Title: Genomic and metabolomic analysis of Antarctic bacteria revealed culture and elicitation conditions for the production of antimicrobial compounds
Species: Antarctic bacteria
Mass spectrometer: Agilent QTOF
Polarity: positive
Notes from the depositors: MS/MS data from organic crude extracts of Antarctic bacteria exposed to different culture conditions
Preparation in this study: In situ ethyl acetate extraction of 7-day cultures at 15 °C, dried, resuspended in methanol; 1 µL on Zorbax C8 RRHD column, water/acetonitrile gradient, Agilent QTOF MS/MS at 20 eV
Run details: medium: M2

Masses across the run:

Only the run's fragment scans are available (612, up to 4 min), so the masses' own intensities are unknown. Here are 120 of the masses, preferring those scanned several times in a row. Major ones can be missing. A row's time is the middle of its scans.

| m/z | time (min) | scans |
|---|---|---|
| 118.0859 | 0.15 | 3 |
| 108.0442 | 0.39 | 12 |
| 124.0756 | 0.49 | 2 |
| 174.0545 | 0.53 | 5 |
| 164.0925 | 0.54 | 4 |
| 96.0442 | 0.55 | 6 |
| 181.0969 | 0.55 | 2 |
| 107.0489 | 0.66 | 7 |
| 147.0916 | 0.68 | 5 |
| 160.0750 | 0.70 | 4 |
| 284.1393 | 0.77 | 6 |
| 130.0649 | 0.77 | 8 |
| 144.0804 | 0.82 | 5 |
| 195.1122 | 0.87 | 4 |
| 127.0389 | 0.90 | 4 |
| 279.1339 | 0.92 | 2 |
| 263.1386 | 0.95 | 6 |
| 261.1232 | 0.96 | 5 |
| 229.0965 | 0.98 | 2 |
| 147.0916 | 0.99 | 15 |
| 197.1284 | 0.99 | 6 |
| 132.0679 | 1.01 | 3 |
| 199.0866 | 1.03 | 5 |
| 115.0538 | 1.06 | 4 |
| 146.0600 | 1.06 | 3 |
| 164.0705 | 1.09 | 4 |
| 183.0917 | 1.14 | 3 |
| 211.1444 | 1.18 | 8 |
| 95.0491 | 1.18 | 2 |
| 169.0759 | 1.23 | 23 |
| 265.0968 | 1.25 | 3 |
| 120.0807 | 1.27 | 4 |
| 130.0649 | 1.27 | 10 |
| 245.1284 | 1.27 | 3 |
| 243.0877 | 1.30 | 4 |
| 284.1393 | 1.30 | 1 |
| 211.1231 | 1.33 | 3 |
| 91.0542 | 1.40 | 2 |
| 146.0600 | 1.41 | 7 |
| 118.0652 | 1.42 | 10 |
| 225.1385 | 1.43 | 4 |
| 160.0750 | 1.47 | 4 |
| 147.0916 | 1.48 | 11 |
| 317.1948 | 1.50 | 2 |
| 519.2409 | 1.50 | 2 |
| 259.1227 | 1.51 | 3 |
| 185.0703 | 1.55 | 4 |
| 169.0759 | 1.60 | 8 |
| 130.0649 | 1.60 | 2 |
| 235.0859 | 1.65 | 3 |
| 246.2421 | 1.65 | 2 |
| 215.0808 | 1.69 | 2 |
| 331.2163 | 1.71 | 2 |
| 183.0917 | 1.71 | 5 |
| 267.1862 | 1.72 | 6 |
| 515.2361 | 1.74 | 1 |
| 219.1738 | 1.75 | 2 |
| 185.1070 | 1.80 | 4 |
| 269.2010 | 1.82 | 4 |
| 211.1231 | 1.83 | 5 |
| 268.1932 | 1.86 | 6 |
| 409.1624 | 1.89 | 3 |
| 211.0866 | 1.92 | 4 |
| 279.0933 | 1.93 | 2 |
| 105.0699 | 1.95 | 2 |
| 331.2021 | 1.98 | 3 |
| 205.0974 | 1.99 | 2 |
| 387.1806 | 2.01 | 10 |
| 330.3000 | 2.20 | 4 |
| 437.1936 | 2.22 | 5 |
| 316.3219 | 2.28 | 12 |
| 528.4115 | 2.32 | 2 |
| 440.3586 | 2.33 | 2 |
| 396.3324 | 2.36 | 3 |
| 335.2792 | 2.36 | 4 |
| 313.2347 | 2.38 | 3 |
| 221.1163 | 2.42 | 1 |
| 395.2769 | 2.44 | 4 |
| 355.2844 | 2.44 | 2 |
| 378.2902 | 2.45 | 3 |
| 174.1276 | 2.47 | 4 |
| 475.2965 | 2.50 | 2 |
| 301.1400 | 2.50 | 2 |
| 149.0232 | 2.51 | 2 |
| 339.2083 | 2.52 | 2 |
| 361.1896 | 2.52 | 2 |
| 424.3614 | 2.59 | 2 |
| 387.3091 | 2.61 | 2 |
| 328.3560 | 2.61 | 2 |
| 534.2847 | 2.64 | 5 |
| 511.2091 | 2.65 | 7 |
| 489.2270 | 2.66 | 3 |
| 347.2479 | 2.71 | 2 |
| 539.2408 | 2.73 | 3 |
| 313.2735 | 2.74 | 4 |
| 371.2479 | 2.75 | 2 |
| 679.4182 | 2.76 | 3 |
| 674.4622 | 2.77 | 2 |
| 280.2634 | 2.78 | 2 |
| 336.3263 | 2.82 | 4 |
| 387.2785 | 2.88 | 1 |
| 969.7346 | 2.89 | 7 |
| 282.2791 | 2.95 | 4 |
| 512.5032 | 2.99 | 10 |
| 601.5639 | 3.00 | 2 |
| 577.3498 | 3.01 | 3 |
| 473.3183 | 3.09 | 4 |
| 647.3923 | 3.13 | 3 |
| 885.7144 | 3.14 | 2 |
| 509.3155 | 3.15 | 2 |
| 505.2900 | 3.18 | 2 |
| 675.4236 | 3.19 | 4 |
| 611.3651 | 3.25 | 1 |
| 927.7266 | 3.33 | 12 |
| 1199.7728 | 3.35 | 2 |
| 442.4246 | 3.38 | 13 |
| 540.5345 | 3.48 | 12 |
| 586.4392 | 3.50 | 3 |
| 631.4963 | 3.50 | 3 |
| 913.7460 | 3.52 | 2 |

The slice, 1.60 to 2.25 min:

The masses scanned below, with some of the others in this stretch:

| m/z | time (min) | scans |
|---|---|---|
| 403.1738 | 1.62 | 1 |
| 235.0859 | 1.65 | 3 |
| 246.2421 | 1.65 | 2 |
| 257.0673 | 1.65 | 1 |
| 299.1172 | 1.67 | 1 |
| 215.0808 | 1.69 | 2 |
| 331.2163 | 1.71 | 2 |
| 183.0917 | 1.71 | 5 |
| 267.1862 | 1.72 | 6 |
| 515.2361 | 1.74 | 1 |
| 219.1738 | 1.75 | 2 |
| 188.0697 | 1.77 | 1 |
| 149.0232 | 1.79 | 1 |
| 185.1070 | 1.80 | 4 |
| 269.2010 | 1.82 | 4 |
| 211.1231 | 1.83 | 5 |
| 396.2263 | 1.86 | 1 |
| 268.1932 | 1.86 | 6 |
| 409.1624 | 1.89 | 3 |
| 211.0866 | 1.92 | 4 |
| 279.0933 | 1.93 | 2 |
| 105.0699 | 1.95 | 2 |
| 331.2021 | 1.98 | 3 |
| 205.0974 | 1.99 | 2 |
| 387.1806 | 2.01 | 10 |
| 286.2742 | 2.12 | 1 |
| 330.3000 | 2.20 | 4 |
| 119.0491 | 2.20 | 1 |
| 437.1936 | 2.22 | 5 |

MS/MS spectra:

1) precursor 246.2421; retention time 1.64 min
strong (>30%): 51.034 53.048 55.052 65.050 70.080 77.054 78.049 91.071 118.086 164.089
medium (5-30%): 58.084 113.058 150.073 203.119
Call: Tentative composition C14H32NO2+. A better scan would help confirm this. Some main peaks are unassigned, so the spectrum may be mixed.

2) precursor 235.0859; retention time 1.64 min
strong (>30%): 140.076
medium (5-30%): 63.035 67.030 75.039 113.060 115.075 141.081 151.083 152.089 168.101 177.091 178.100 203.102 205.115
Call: Composition C15H11N2O+; not identified further. A better scan would help confirm this. Some main peaks are unassigned, so the spectrum may be mixed.

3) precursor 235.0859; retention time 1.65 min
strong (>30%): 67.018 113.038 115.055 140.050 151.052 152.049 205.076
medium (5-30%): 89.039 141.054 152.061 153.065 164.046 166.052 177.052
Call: Ion C15H11N2O+, likely [M+H]+ of C15H10N2O; structure open. (p = 0.89).
Assigned peaks:
- 67.018 C4H3O+
- 89.039 C7H5+
- 113.038 C9H5+
- 115.055 C9H7+
- 140.050 C10H6N+ (C5H5NO lost)
- 152.049 C11H6N+ (C4H5NO lost)
- 205.076 C14H9N2+ (CH2O lost)
Candidates for C15H10N2O [M+H]+, with the chance of each:
- 16% Cc1cc(=O)c2nccc3c4ccccc4n1c23
- 84% not listed

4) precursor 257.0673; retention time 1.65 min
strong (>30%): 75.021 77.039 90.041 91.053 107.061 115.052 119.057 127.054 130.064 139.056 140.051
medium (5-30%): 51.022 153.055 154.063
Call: Appears at about the same time as scan 3, and together they fit one molecule, C15H10N2O, as [M+H]+ there and [M+Na]+ here. That would make the ion C15H10N2NaO+.

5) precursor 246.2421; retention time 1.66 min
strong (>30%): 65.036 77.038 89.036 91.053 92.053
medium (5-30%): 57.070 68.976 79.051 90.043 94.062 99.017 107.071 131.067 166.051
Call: Tentative composition C14H32NO2+. A better scan would help confirm this. Some main peaks are unassigned, so the spectrum may be mixed.

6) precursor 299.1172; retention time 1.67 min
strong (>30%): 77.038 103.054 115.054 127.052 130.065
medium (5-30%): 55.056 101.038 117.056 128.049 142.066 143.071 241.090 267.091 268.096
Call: Tentative composition C20H15N2O+. (p = 0.58).
Assigned peaks:
- 77.038 C6H5+
- 101.038 C8H5+
- 103.054 C8H7+
- 115.054 C9H7+
- 127.052 C10H7+
- 128.049 C9H6N+
- 130.065 C9H8N+
- 142.066 C10H8N+
- 267.091 C19H11N2+ (CH4O lost)
Candidates for C20H14N2O [M+H]+, with the chance of each:
- 38% 1-(naphthalen-1-yldiazenyl)naphthalen-2-ol, Oc1ccc2ccccc2c1N=Nc1cccc2ccccc12
- 6% 4-(naphthalen-1-yldiazenyl)naphthalen-1-ol, Oc1ccc(N=Nc2cccc3ccccc23)c2ccccc12
- 5% 2-(naphthalen-1-yldiazenyl)naphthalen-1-ol, Oc1c(N=Nc2cccc3ccccc23)ccc2ccccc12
- 51% not listed

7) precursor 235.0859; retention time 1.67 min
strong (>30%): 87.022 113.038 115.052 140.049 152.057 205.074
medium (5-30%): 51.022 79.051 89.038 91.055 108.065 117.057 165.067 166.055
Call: Ion C15H11N2O+, likely [M+H]+ of C15H10N2O; structure open. A better scan would help confirm this. (p = 0.87).
Assigned peaks:
- 51.022 C4H3+
- 89.038 C7H5+
- 91.055 C7H7+
- 113.038 C9H5+
- 140.049 C10H6N+ (C5H5NO lost)
- 205.074 C14H9N2+ (CH2O lost)
Candidates for C15H10N2O [M+H]+, with the chance of each:
- 14% Cc1cc(=O)c2nccc3c4ccccc4n1c23
- 86% not listed

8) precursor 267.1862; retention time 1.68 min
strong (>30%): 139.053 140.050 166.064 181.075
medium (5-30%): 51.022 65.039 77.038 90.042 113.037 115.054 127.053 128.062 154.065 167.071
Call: Likely calcium adduct ion: CaC14H29NO+. (p = 0.55)

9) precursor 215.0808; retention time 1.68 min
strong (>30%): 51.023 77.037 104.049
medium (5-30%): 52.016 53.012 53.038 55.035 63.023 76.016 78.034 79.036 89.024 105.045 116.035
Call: Tentative composition C12H11N2O2+. (p = 0.51).
Assigned peaks:
- 51.023 C4H3+
- 52.016 C3H2N+
- 53.012 C2HN2+
- 53.038 C4H5+
- 63.023 C5H3+
- 77.037 C6H5+
- 78.034 C5H4N+
- 104.049 C7H6N+
- 105.045 C6H5N2+

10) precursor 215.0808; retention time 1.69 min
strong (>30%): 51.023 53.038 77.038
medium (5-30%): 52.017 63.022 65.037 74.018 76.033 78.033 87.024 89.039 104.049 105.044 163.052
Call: Tentative composition C12H11N2O2+. (p = 0.51).
Assigned peaks:
- 51.023 C4H3+
- 52.017 C3H2N+
- 53.038 C4H5+
- 63.022 C5H3+
- 65.037 C5H5+
- 77.038 C6H5+
- 78.033 C5H4N+
- 89.039 C7H5+
- 104.049 C7H6N+
- 105.044 C6H5N2+

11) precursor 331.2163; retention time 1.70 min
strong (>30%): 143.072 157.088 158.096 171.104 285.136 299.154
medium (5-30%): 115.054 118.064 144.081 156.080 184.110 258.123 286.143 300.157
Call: Tentative composition C23H27N2+. (p = 0.88).
Assigned peaks:
- 115.054 C9H7+
- 118.064 C8H8N+
- 144.081 C10H10N+
- 156.080 C11H10N+
- 158.096 C11H12N+
- 184.110 C13H14N+

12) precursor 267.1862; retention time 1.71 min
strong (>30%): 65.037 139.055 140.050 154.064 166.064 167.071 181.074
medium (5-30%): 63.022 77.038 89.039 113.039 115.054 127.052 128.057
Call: Likely calcium adduct ion: CaC14H29NO+. (p = 0.55)

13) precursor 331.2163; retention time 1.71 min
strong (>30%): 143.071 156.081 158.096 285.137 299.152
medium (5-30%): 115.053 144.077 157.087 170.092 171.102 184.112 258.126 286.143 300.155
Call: Tentatively CN1C(=CC2=[N+](C)c3ccccc3C2(C)C)C(C)(C)c2ccccc21 (C23H27N2, [M]+). (p = 0.59).
Assigned peaks:
- 115.053 C9H7+
- 156.081 C11H10N+
- 158.096 C11H12N+
- 184.112 C13H14N+
- 258.126 C19H16N+ (C4H11N lost)
Candidates for C23H27N2 [M]+, with the chance of each:
- 59% CN1C(=CC2=[N+](C)c3ccccc3C2(C)C)C(C)(C)c2ccccc21
- 41% not listed

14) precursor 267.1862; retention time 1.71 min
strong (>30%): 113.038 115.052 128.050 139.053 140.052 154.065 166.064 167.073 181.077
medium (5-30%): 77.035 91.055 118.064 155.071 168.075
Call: Likely calcium adduct ion: CaC14H29NO+. (p = 0.55)

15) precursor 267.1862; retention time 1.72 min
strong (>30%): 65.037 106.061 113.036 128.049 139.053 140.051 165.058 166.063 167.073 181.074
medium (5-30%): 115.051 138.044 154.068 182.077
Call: Likely calcium adduct ion: CaC14H29NO+. (p = 0.55)

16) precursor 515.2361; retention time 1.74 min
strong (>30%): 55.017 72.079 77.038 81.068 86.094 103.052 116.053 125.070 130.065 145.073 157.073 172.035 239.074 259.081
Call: By mass alone: 72.079 C4H10N+, 55.017 C3H3O+.

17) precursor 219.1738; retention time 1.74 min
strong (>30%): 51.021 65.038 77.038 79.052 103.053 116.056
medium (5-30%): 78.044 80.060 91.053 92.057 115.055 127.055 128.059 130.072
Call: Ion C15H23O+, likely [M+H]+ of C15H22O; structure open. A better scan would help confirm this. (p = 0.75).
Assigned peaks:
- 51.021 C4H3+
- 65.038 C5H5+
- 77.038 C6H5+
- 91.053 C7H7+
- 103.053 C8H7+
- 115.055 C9H7+

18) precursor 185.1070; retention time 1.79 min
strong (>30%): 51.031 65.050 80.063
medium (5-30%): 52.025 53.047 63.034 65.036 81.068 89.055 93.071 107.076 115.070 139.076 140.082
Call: Composition C12H13N2+; not identified further. A better scan would help confirm this. Some main peaks are unassigned, so the spectrum may be mixed.

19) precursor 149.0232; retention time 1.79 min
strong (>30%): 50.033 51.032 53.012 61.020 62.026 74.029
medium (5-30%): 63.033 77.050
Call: Tentative composition C8H5O3+. Some main peaks are unassigned, so the spectrum may be mixed.

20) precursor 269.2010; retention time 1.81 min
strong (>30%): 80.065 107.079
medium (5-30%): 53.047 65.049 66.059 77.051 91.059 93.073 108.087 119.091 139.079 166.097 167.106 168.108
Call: Tentative composition C18H25N2+. A better scan would help confirm this. Some main peaks are unassigned, so the spectrum may be mixed.

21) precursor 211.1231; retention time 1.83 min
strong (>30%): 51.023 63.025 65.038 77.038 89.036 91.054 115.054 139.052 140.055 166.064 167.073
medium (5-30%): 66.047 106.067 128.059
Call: Ion C14H15N2+, likely [M+H]+ of C14H14N2; structure open. (p = 0.87).
Assigned peaks:
- 51.023 C4H3+
- 65.038 C5H5+
- 77.038 C6H5+
- 91.054 C7H7+
- 115.054 C9H7+ (C5H8N2 lost)
- 139.052 C11H7+ (C3H8N2 lost)
- 166.064 C12H8N+ (C2H7N lost)
Candidates for C14H14N2 [M+H]+, with the chance of each:
- 7% N,N-diphenylaziridin-1-amine, c1ccc(N(c2ccccc2)N2CC2)cc1
- 5% 2-ethenyl-1,1-diphenylhydrazine, C=CNN(c1ccccc1)c1ccccc1
- 88% not listed

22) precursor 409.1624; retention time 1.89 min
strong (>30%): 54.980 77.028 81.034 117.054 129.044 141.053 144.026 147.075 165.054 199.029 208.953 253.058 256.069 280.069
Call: By mass alone: 147.075 C5H11N2O3+, 117.054 C5H9O3+.

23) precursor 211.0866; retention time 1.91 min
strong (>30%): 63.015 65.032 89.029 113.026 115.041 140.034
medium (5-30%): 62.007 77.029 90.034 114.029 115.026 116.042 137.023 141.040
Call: Tentative composition C13H11N2O+. A better scan would help confirm this. Some main peaks are unassigned, so the spectrum may be mixed.

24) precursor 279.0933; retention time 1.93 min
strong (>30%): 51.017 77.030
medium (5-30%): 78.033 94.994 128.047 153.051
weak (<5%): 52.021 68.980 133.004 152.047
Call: Tentative composition C18H16OP+. A better scan would help confirm this. Some main peaks are unassigned, so the spectrum may be mixed.

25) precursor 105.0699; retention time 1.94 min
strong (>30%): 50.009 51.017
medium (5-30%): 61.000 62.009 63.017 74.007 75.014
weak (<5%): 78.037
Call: Composition C8H9+; not identified further. Some main peaks are unassigned, so the spectrum may be mixed.

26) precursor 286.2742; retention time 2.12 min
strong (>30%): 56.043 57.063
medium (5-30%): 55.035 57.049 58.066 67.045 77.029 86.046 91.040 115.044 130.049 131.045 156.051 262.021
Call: Composition C17H36NO2+; not identified further. A better scan would help confirm this. Some main peaks are unassigned, so the spectrum may be mixed.

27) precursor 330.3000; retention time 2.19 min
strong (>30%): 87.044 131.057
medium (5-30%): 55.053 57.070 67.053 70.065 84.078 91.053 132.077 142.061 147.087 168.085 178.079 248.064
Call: Composition C19H40NO3+; not identified further. A better scan would help confirm this. (p = 0.93).
Assigned peaks:
- 55.053 C4H7+
- 57.070 C4H9+
- 67.053 C5H7+
- 70.065 C4H8N+
- 87.044 C4H7O2+
- 91.053 C7H7+

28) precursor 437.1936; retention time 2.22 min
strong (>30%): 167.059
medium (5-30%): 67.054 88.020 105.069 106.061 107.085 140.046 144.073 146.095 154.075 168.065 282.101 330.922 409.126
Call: Tentative composition C24H30NaO6+. A better scan would help confirm this. Some main peaks are unassigned, so the spectrum may be mixed.

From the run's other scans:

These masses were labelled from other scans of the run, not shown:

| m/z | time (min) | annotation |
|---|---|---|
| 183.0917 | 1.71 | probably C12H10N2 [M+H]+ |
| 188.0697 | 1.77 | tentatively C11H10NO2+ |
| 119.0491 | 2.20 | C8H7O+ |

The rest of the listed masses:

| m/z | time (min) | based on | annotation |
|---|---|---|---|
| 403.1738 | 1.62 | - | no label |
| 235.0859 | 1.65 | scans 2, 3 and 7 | probably C15H10N2O [M+H]+ |
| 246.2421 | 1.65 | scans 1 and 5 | tentatively C14H32NO2+ (the spectrum may be mixed) |
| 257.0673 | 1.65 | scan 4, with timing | probably [M+Na]+ of the molecule that gives 235.0859 (C15H10N2O) |
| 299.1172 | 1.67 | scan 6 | tentatively C20H15N2O+ |
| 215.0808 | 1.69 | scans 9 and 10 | tentatively C12H11N2O2+ |
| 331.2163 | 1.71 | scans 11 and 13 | tentatively CN1C(=CC2=[N+](C)c3ccccc3C2(C)C)C(C)(C)c2ccccc21, C23H27N2 [M]+, usually a lab contaminant |
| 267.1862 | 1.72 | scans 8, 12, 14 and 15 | probably a calcium adduct ion |
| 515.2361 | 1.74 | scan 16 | no label |
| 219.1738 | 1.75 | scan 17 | probably C15H22O [M+H]+ |
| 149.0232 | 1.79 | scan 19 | tentatively C8H5O3+ (the spectrum may be mixed) |
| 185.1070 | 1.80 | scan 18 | probably C12H13N2+ (the spectrum may be mixed) |
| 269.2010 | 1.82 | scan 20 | tentatively C18H25N2+ (the spectrum may be mixed) |
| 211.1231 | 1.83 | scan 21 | probably C14H14N2 [M+H]+ |
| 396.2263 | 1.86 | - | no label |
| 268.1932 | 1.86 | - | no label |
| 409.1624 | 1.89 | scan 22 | no label |
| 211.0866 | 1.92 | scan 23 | tentatively C13H11N2O+ (the spectrum may be mixed) |
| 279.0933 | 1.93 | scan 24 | tentatively C18H16OP+ (the spectrum may be mixed) |
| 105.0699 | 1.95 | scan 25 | probably C8H9+ (the spectrum may be mixed) |
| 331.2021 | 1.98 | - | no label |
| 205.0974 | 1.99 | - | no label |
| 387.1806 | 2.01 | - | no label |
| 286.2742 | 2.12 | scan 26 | probably C17H36NO2+ (the spectrum may be mixed) |
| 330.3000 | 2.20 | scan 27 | probably C19H40NO3+ |
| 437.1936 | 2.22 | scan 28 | tentatively C24H30NaO6+ (the spectrum may be mixed) |

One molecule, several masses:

- At 1.65 min, 2 masses probably come from one molecule, C15H10N2O: 235.0859 [M+H]+ and 257.0673 [M+Na]+.